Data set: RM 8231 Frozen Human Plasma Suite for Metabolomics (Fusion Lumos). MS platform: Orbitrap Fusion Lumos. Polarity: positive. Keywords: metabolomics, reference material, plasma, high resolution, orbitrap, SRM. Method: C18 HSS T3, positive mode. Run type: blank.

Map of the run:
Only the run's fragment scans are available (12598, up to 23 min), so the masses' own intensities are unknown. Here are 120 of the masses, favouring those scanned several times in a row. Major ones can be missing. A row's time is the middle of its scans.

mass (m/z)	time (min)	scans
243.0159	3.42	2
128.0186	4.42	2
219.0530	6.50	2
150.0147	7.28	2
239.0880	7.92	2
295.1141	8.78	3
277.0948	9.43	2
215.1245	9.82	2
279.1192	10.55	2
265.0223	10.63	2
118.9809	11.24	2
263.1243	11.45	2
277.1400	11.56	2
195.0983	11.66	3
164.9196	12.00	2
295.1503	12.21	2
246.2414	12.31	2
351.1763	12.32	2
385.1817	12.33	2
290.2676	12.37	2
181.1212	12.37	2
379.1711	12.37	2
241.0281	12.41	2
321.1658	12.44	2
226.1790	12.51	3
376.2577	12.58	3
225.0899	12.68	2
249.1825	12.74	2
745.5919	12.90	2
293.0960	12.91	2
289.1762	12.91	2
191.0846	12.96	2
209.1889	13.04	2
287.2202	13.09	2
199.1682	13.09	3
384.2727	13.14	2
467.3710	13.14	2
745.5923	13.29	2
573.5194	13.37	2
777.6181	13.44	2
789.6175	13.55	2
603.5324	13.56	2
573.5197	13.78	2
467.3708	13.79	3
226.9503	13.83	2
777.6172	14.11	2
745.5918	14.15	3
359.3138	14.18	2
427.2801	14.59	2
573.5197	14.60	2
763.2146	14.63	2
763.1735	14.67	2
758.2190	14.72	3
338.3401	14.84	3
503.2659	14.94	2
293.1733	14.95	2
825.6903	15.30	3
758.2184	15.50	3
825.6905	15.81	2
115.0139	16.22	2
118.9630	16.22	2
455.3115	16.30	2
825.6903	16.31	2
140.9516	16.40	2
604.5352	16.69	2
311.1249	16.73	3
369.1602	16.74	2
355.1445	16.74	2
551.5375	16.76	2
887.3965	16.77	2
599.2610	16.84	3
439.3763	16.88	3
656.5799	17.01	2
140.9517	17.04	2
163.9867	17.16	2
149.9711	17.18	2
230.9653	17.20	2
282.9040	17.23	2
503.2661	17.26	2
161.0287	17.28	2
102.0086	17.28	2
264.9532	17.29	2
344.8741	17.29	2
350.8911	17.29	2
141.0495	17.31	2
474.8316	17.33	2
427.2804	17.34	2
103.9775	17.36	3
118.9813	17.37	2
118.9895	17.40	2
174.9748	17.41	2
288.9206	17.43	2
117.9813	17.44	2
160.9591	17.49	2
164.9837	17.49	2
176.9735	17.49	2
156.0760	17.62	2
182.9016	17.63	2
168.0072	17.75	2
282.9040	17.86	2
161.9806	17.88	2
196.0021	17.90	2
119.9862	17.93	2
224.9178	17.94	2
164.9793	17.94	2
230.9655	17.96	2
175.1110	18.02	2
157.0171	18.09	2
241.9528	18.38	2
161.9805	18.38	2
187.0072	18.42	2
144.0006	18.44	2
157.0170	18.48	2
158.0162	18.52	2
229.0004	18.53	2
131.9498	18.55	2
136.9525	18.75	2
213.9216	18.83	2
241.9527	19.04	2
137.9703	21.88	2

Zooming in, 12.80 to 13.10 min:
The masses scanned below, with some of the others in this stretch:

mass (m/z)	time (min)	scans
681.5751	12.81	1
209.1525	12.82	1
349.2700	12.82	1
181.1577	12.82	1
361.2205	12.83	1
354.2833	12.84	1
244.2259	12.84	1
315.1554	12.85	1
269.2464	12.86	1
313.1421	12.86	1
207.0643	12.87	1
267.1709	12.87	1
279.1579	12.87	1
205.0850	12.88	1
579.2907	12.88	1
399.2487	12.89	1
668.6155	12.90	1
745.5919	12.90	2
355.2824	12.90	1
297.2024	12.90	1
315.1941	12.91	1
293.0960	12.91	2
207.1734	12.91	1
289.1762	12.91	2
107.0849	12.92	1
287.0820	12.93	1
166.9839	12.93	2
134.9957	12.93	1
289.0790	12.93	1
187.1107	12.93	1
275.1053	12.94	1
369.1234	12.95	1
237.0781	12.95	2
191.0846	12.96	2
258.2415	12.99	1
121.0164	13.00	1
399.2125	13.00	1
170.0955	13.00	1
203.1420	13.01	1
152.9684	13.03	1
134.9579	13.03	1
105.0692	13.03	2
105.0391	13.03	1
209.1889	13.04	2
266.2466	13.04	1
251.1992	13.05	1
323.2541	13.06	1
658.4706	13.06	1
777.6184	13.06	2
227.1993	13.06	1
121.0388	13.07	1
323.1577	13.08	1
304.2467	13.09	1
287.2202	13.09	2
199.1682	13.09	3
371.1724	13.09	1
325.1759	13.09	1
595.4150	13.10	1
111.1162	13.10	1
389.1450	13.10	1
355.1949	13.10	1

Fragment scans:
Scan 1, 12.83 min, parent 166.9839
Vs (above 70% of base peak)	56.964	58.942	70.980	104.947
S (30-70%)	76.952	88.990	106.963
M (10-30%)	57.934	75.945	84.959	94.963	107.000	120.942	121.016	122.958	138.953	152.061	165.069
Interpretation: Reads as inorganic or metal-containing ion. Confidence 0.80.

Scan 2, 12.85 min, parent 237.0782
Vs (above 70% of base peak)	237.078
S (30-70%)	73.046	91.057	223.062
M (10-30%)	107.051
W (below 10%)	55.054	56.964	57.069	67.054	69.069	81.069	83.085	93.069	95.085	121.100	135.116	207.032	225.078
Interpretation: Reads as siloxane background ion. Confidence 0.95.

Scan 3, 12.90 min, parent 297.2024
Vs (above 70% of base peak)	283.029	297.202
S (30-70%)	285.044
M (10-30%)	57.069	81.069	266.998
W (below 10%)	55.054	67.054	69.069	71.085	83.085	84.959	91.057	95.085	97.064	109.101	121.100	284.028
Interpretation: C15H30NaO4+; most likely C15H30O4 as [M+Na]+. No structure assigned.

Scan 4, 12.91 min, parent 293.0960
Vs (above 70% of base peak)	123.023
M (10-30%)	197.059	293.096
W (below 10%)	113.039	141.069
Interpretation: C19H14FO2+; most likely C19H13FO2 as [M+H]+. No structure assigned. Confidence 0.99.
Possible structures for C19H13FO2 [M+H]+ (probability):
  (2-fluorophenyl)-(4-phenoxyphenyl)methanone, O=C(c1ccc(Oc2ccccc2)cc1)c1ccccc1F, p=26%
  (4-fluorophenyl)-(4-phenoxyphenyl)methanone, O=C(c1ccc(F)cc1)c1ccc(Oc2ccccc2)cc1, p=8%
  something else, p=66%
Assigned peaks:
  123.023 C7H4FO+
  197.059 C13H9O2+ (loss of C6H5F)
  293.096 C19H14FO2+ precursor

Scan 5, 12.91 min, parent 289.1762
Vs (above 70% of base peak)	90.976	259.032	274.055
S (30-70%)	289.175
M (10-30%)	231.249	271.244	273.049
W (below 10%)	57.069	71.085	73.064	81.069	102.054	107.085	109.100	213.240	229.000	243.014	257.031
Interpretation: Fragments with one fitting formula: 109.100 C8H13+, 107.085 C8H11+, 102.054 C4H8NO2+, 81.069 C6H9+, 73.064 C4H9O+, 71.085 C5H11+, 57.069 C4H9+. No confident formula. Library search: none.

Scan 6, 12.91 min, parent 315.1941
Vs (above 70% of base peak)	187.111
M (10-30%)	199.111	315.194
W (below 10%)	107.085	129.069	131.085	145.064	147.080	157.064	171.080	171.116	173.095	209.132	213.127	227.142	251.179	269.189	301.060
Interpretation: C20H26O3, seen as [M+H]+. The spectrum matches 1,4a-dimethyl-9-oxo-7-propan-2-yl-3,4,10,10a-tetrahydro-2H-phenanthrene-1-carboxylic acid, CC(C)c1ccc2c(c1)C(=O)CC1C(C)(C(=O)O)CCCC21C (MSI level 2).
Assigned peaks:
  131.085 C10H11+
  145.064 C10H9O+
  147.080 C10H11O+
  171.080 C12H11O+
  173.095 C12H13O+
  187.111 C13H15O+
  199.111 C14H15O+
  209.132 C16H17+
  213.127 C15H17O+
  227.142 C16H19O+ (loss of C4H8O2)
  251.179 C19H23+ (loss of CH2O2 + H2O)
  269.189 C19H25O+ (loss of CH2O2)
  315.194 C20H27O3+ precursor

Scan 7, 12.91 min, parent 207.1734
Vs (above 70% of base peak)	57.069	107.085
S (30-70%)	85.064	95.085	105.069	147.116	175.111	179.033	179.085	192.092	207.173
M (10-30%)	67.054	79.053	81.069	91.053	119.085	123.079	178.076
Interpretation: C14H23O+; most likely C14H22O as [M+H]+. No structure assigned. Confidence 0.72.
Assigned peaks:
  57.069 C4H9+
  67.054 C5H7+
  79.053 C6H7+
  81.069 C6H9+
  85.064 C5H9O+
  91.053 C7H7+
  95.085 C7H11+
  105.069 C8H9+
  107.085 C8H11+
  119.085 C9H11+ (loss of C5H12O)
  123.079 C8H11O+ (loss of C6H12)
  147.116 C11H15+ (loss of C3H8O)
  207.173 C14H23O+ precursor

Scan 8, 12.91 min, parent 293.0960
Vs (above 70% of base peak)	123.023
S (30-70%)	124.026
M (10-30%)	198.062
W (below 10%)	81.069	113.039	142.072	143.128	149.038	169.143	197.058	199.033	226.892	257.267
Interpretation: C19H14FO2+; most likely C19H13FO2 as [M+H]+. No structure assigned. A better scan would help confirm this. Confidence 0.91.
Possible structures for C19H13FO2 [M+H]+ (probability):
  (2-fluorophenyl)-(4-phenoxyphenyl)methanone, O=C(c1ccc(Oc2ccccc2)cc1)c1ccccc1F, p=12%
  (4-fluorophenyl)-(4-phenoxyphenyl)methanone, O=C(c1ccc(F)cc1)c1ccc(Oc2ccccc2)cc1, p=4%
  something else, p=84%
Assigned peaks:
  197.058 C13H9O2+ (loss of C6H5F)

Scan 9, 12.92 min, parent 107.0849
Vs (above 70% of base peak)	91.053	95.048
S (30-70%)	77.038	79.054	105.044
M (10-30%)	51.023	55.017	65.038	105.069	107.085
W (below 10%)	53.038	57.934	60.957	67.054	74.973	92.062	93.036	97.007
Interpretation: The ion is C8H11+. May be an in-source fragment. Confidence 0.98.
Assigned peaks:
  51.023 C4H3+ (loss of C4H8)
  53.038 C4H5+ (loss of C4H6)
  65.038 C5H5+ (loss of C3H6)
  67.054 C5H7+ (loss of C3H4)
  77.038 C6H5+ (loss of C2H6)
  79.054 C6H7+ (loss of C2H4)
  91.053 C7H7+ (loss of CH4)
  107.085 C8H11+ precursor

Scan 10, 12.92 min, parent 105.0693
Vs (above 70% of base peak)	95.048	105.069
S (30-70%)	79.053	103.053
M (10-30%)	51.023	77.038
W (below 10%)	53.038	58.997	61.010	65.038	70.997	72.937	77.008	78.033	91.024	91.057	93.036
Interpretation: The ion is C8H9+.

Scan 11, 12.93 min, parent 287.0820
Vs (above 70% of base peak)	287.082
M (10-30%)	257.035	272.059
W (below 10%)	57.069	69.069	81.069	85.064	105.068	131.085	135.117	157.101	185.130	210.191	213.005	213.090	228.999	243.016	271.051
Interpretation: Tentative formulas, best first: C17H16ClO2+, score 0.76; C16H16O3P+, score 0.16. The first would be C17H15ClO2 as [M+H]+. Under C17H16ClO2+: assigned ions: 271.051 C16H12ClO2+, 257.035 C15H10ClO2+, 213.090 C14H13O2+, 157.101 C12H13+, 131.085 C10H11+, 105.068 C8H9+, 85.064 C5H9O+, 81.069 C6H9+, 69.069 C5H9+, 57.069 C4H9+. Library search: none.

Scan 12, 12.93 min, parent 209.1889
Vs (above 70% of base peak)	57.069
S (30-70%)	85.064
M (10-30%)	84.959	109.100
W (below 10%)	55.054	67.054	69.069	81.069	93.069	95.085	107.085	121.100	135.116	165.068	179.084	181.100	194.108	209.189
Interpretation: The ion is C14H25O+. Confidence 1.00.
Possible structures for C14H24O [M+H]+ (probability):
  7,11-dimethyldodeca-6,10-dien-5-one, CCCCC(=O)C=C(C)CCC=C(C)C, p=21%
  2,6,10-trimethylundeca-5,9-dien-4-one, CC(C)=CCCC(C)=CC(=O)CC(C)C, p=3%
  something else, p=76%
Assigned peaks:
  55.054 C4H7+
  57.069 C4H9+
  67.054 C5H7+
  69.069 C5H9+
  81.069 C6H9+
  85.064 C5H9O+
  93.069 C7H9+
  95.085 C7H11+
  107.085 C8H11+
  109.100 C8H13+
  135.116 C10H15+ (loss of C4H10O)
  209.189 C14H25O+ precursor

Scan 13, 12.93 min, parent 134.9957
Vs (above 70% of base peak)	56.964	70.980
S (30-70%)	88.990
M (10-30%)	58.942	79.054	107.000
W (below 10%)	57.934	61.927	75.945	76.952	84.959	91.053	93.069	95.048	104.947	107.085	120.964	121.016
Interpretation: Likely calcium adduct ion: CaC2H7O4+. Confidence 0.93.

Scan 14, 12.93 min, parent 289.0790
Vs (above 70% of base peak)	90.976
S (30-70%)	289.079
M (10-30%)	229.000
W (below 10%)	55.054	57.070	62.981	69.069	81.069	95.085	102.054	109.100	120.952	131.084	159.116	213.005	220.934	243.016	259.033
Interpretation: Fragments with one fitting formula: 95.085 C7H11+, 57.070 C4H9+, 55.054 C4H7+. No confident formula. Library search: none.

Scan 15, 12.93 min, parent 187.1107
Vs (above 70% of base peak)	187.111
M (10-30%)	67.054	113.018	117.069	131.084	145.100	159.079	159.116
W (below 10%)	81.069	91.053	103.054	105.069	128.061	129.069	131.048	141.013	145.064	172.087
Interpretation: The ion is C13H15O+. Confidence 0.99.
Assigned peaks:
  67.054 C5H7+
  81.069 C6H9+
  91.053 C7H7+ (loss of C6H8O)
  103.054 C8H7+ (loss of C5H8O)
  105.069 C8H9+ (loss of C5H6O)
  117.069 C9H9+ (loss of C4H6O)
  128.061 C10H8+•
  129.069 C10H9+ (loss of C3H6O)
  131.048 C9H7O+ (loss of C4H8)
  131.084 C10H11+ (loss of C3H4O)
  145.064 C10H9O+ (loss of C3H6)
  145.100 C11H13+ (loss of C2H2O)
  159.079 C11H11O+ (loss of C2H4)
  159.116 C12H15+ (loss of CO)
  172.087 C12H12O+•
  187.111 C13H15O+ precursor

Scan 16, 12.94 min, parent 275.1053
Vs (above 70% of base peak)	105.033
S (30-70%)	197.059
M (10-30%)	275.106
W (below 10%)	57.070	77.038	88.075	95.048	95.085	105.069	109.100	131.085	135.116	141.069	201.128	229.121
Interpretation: The ion is C19H15O2+. Confidence 0.99.
Assigned peaks:
  95.048 C6H7O+
  105.033 C7H5O+
  141.069 C11H9+
  197.059 C13H9O2+ (loss of C6H6)
  275.106 C19H15O2+ precursor

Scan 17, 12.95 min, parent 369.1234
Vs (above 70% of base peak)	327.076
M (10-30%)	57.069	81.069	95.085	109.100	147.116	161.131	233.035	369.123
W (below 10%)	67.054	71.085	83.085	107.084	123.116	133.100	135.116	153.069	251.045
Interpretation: Losses from the precursor: C3H6 to 327.076. Tentative formulas, best first: C21H22O4P+, score 0.83; C22H22ClO3+, score 0.11. The first would be C21H21O4P as [M+H]+. Under C21H22O4P+: fragments: 327.076 C18H16O4P+, 251.045 C12H12O4P+, 233.035 C12H10O3P+, 161.131 C12H17+, 153.069 C12H9+, 147.116 C11H15+, 135.116 C10H15+, 133.100 C10H13+, 123.116 C9H15+, 109.100 C8H13+, 107.084 C8H11+, 95.085 C7H11+, 83.085 C6H11+, 81.069 C6H9+, 71.085 C5H11+, 67.054 C5H7+, 57.069 C4H9+. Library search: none.

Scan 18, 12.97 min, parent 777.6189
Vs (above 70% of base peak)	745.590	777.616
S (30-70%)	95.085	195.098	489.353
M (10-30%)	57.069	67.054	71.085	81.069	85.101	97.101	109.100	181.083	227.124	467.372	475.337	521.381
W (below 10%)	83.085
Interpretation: Losses from the precursor: CH4O to 745.590. Fragments with one fitting formula: 109.100 C8H13+, 97.101 C7H13+, 95.085 C7H11+, 85.101 C6H13+, 83.085 C6H11+, 81.069 C6H9+, 71.085 C5H11+, 67.054 C5H7+, 57.069 C4H9+. No confident formula. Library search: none.

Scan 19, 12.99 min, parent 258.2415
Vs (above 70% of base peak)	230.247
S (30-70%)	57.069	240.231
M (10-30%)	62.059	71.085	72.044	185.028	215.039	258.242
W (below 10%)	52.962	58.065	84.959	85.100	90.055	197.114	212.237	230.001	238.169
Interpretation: C15H32NO2+; most likely C15H31NO2 as [M+H]+. No structure assigned. Confidence 0.83.
Assigned peaks:
  57.069 C4H9+
  58.065 C3H8N+
  62.059 C2H8NO+
  71.085 C5H11+
  72.044 C3H6NO+
  85.100 C6H13+
  212.237 C14H30N+ (loss of CH2O2)
  230.247 C14H32NO+ (loss of CO)
  240.231 C15H30NO+ (loss of H2O)
  258.242 C15H32NO2+ precursor

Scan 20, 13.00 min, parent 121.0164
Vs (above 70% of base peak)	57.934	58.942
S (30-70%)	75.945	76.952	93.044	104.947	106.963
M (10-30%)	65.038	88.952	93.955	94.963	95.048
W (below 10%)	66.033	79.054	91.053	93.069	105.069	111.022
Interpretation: Reads as inorganic or metal-containing ion. Confidence 0.80.

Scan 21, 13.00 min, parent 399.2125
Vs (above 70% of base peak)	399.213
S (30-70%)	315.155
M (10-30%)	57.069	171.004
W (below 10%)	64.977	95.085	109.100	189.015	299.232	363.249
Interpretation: The ion is C22H32NaO5+. Confidence 0.90.
Possible structures for C22H32O5 [M+Na]+ (probability):
  CC1(CCCC(=O)O)CCC(O)(c2cccc(OC3CCCCO3)c2)CC1, p=11%
  something else, p=89%
Assigned peaks:
  57.069 C4H9+
  95.085 C7H11+
  109.100 C8H13+
  189.015 C8H6NaO4+
  299.232 C19H32NaO+ (loss of C3O4)
  399.213 C22H32NaO5+ precursor

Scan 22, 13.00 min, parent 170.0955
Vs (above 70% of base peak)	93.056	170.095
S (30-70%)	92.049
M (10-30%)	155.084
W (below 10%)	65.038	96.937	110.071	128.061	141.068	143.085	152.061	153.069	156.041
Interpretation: [M+H]+, C12H11N, c1ccc(Nc2ccccc2)cc1, Diphenylamine [level 2].
Assigned peaks:
  65.038 C5H5+
  92.049 C6H6N+ (piece *Nc1ccccc1)
  93.056 C6H7N+•
  143.085 C11H11+ (loss of HCN)
  153.069 C12H9+ (loss of NH3)
  170.095 C12H12N+ precursor

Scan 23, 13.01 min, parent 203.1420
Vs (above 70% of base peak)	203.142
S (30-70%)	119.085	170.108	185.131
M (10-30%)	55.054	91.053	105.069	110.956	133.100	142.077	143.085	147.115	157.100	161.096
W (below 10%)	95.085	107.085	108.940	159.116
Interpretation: The ion is C14H19O+. Confidence 1.00.
Assigned peaks:
  55.054 C4H7+
  91.053 C7H7+
  95.085 C7H11+
  105.069 C8H9+ (loss of C6H10O)
  107.085 C8H11+ (loss of C6H8O)
  119.085 C9H11+ (loss of C5H8O)
  133.100 C10H13+ (loss of C4H6O)
  142.077 C11H10+•
  143.085 C11H11+ (loss of C3H8O)
  147.115 C11H15+ (loss of C3H4O)
  157.100 C12H13+ (loss of C2H6O)
  159.116 C12H15+ (loss of C2H4O)
  170.108 C13H14+•
  185.131 C14H17+ (loss of H2O)
  203.142 C14H19O+ precursor

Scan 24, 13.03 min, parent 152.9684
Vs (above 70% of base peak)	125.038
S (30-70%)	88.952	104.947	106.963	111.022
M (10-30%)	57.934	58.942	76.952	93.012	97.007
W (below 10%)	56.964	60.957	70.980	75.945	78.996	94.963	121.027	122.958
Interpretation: Losses from the precursor: CH2O2 to 106.963, CH2O2 + H2O to 88.952. No confident formula. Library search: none.

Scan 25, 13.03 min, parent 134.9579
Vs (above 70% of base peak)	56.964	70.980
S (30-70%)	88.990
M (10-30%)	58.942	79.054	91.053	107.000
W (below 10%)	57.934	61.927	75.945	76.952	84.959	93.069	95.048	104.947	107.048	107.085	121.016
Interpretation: No confident formula. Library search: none.

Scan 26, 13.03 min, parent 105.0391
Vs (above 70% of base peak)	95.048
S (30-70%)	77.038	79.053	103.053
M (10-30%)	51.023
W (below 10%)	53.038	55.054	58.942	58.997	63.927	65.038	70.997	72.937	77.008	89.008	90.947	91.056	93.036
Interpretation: No confident formula. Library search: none.

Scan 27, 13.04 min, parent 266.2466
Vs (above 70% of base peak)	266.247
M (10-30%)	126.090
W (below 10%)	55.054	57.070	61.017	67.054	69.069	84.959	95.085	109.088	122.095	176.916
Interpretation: Tentative composition C17H32NO+. Confidence 0.90.
Assigned peaks:
  55.054 C4H7+
  57.070 C4H9+
  67.054 C5H7+
  69.069 C5H9+
  95.085 C7H11+
  122.095 C8H12N+
  126.090 C7H12NO+
  266.247 C17H32NO+ precursor

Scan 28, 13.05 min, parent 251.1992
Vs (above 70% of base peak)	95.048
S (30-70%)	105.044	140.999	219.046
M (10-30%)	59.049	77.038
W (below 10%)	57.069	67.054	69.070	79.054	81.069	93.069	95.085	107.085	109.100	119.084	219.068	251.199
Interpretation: C16H27O2+; most likely C16H26O2 as [M+H]+. No structure assigned. Some main peaks are unassigned, so the spectrum may be mixed.

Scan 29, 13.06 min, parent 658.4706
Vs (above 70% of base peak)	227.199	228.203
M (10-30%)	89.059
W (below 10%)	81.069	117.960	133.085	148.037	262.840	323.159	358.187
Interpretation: [M+NH4]+ of C32H64O12; a weak lead is CCCCCCCCCCCC(=O)OCCOCCOCCOCCOCCOCCOCCOCCOCCOCCO or something close to it. Confidence 0.69.
Assigned peaks:
  89.059 C4H9O2+
  133.085 C6H13O3+
  227.199 C14H27O2+

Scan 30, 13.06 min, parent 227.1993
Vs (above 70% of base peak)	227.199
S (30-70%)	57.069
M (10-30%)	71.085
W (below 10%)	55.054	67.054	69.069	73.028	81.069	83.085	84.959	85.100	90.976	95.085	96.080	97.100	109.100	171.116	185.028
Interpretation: The ion is C14H27O2+. Confidence 1.00. Likely class: Fatty Acyls.
Assigned peaks:
  55.054 C4H7+
  57.069 C4H9+
  67.054 C5H7+
  69.069 C5H9+
  71.085 C5H11+
  73.028 C3H5O2+
  81.069 C6H9+
  83.085 C6H11+
  85.100 C6H13+
  95.085 C7H11+
  109.100 C8H13+
  227.199 C14H27O2+ precursor

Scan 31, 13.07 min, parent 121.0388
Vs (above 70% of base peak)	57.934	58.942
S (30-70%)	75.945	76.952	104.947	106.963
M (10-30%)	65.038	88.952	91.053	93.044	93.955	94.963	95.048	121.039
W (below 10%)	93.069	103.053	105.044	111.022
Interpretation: Tentative composition C6H5N2O+. The call may need more than this one scan. Some main peaks are unassigned, so the spectrum may be mixed.

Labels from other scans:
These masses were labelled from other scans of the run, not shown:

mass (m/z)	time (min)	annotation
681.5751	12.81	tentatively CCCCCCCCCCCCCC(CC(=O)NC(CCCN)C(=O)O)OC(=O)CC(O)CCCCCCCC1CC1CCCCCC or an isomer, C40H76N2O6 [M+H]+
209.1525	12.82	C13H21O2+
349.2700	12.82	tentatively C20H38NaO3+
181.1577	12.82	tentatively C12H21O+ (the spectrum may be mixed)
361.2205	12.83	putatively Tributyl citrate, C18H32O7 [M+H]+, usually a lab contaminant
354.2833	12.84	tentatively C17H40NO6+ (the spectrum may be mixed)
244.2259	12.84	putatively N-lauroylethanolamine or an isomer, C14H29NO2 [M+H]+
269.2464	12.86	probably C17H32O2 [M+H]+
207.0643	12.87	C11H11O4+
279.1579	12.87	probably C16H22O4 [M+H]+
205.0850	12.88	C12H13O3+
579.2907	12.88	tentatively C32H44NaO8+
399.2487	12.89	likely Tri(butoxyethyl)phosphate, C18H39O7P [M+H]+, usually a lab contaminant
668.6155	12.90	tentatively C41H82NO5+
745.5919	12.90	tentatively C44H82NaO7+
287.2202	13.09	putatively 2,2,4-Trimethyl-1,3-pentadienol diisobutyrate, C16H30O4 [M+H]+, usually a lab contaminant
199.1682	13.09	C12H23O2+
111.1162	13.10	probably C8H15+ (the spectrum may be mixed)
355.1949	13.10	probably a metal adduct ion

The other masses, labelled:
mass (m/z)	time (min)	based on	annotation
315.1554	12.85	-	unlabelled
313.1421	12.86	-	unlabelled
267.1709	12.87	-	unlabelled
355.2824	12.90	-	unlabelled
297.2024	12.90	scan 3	probably C15H30O4 [M+Na]+
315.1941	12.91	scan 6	putatively 1,4a-dimethyl-9-oxo-7-propan-2-yl-3,4,10,10a-tetrahydro-2H-phenanthrene-1-carboxylic acid, C20H26O3 [M+H]+
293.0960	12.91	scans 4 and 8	probably C19H13FO2 [M+H]+
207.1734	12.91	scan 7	probably C14H22O [M+H]+
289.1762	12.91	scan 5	unlabelled
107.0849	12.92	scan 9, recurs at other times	probably C8H11+ (perhaps background, or a peak's tail)
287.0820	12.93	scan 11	unlabelled
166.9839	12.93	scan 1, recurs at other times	probably an inorganic or metal-containing ion (perhaps background, or a peak's tail)
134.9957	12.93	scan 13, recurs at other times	probably a calcium adduct ion (perhaps background, or a peak's tail)
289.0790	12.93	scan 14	unlabelled
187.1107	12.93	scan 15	C13H15O+
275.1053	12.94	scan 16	C19H15O2+
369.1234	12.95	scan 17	unlabelled
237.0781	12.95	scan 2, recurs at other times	probably a siloxane background ion (perhaps background, or a peak's tail)
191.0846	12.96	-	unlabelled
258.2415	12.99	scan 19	probably C15H31NO2 [M+H]+
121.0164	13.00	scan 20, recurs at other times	probably an inorganic or metal-containing ion (perhaps background, or a peak's tail)
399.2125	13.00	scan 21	C22H32NaO5+
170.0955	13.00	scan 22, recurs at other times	putatively Diphenylamine, C12H11N [M+H]+ (perhaps background, or a peak's tail)
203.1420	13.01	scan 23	C14H19O+
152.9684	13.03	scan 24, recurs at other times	unlabelled (perhaps background, or a peak's tail)
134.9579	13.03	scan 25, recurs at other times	unlabelled (perhaps background, or a peak's tail)
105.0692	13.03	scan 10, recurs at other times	probably C8H9+ (perhaps background, or a peak's tail)
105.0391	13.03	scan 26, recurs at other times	unlabelled (perhaps background, or a peak's tail)
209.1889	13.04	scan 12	C14H25O+
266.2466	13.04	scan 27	tentatively C17H32NO+
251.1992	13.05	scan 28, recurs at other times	probably C16H26O2 [M+H]+ (the spectrum may be mixed) (perhaps background, or a peak's tail)
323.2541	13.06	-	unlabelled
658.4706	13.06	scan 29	tentatively CCCCCCCCCCCC(=O)OCCOCCOCCOCCOCCOCCOCCOCCOCCOCCO or an isomer, C32H64O12 [M+NH4]+, usually a lab contaminant
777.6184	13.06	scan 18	unlabelled
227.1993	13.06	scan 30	C14H27O2+
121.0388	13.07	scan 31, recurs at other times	tentatively C6H5N2O+ (the spectrum may be mixed) (perhaps background, or a peak's tail)
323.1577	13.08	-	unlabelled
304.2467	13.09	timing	probably [M+NH4]+ of the molecule that gives 287.2202 (C16H30O4), usually a lab contaminant
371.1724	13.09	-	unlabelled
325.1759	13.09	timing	probably [M+K]+ of the molecule that gives 287.2202 (C16H30O4), usually a lab contaminant
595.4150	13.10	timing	probably [2M+Na]+ of the molecule that gives 287.2202 (C16H30O4), usually a lab contaminant
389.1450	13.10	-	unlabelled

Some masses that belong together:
- At 13.09 min, 4 masses probably come from one molecule, putatively 2,2,4-Trimethyl-1,3-pentadienol diisobutyrate (C16H30O4), usually a lab contaminant: 287.2202 [M+H]+, 304.2467 [M+NH4]+, 325.1759 [M+K]+ and 595.4150 [2M+Na]+.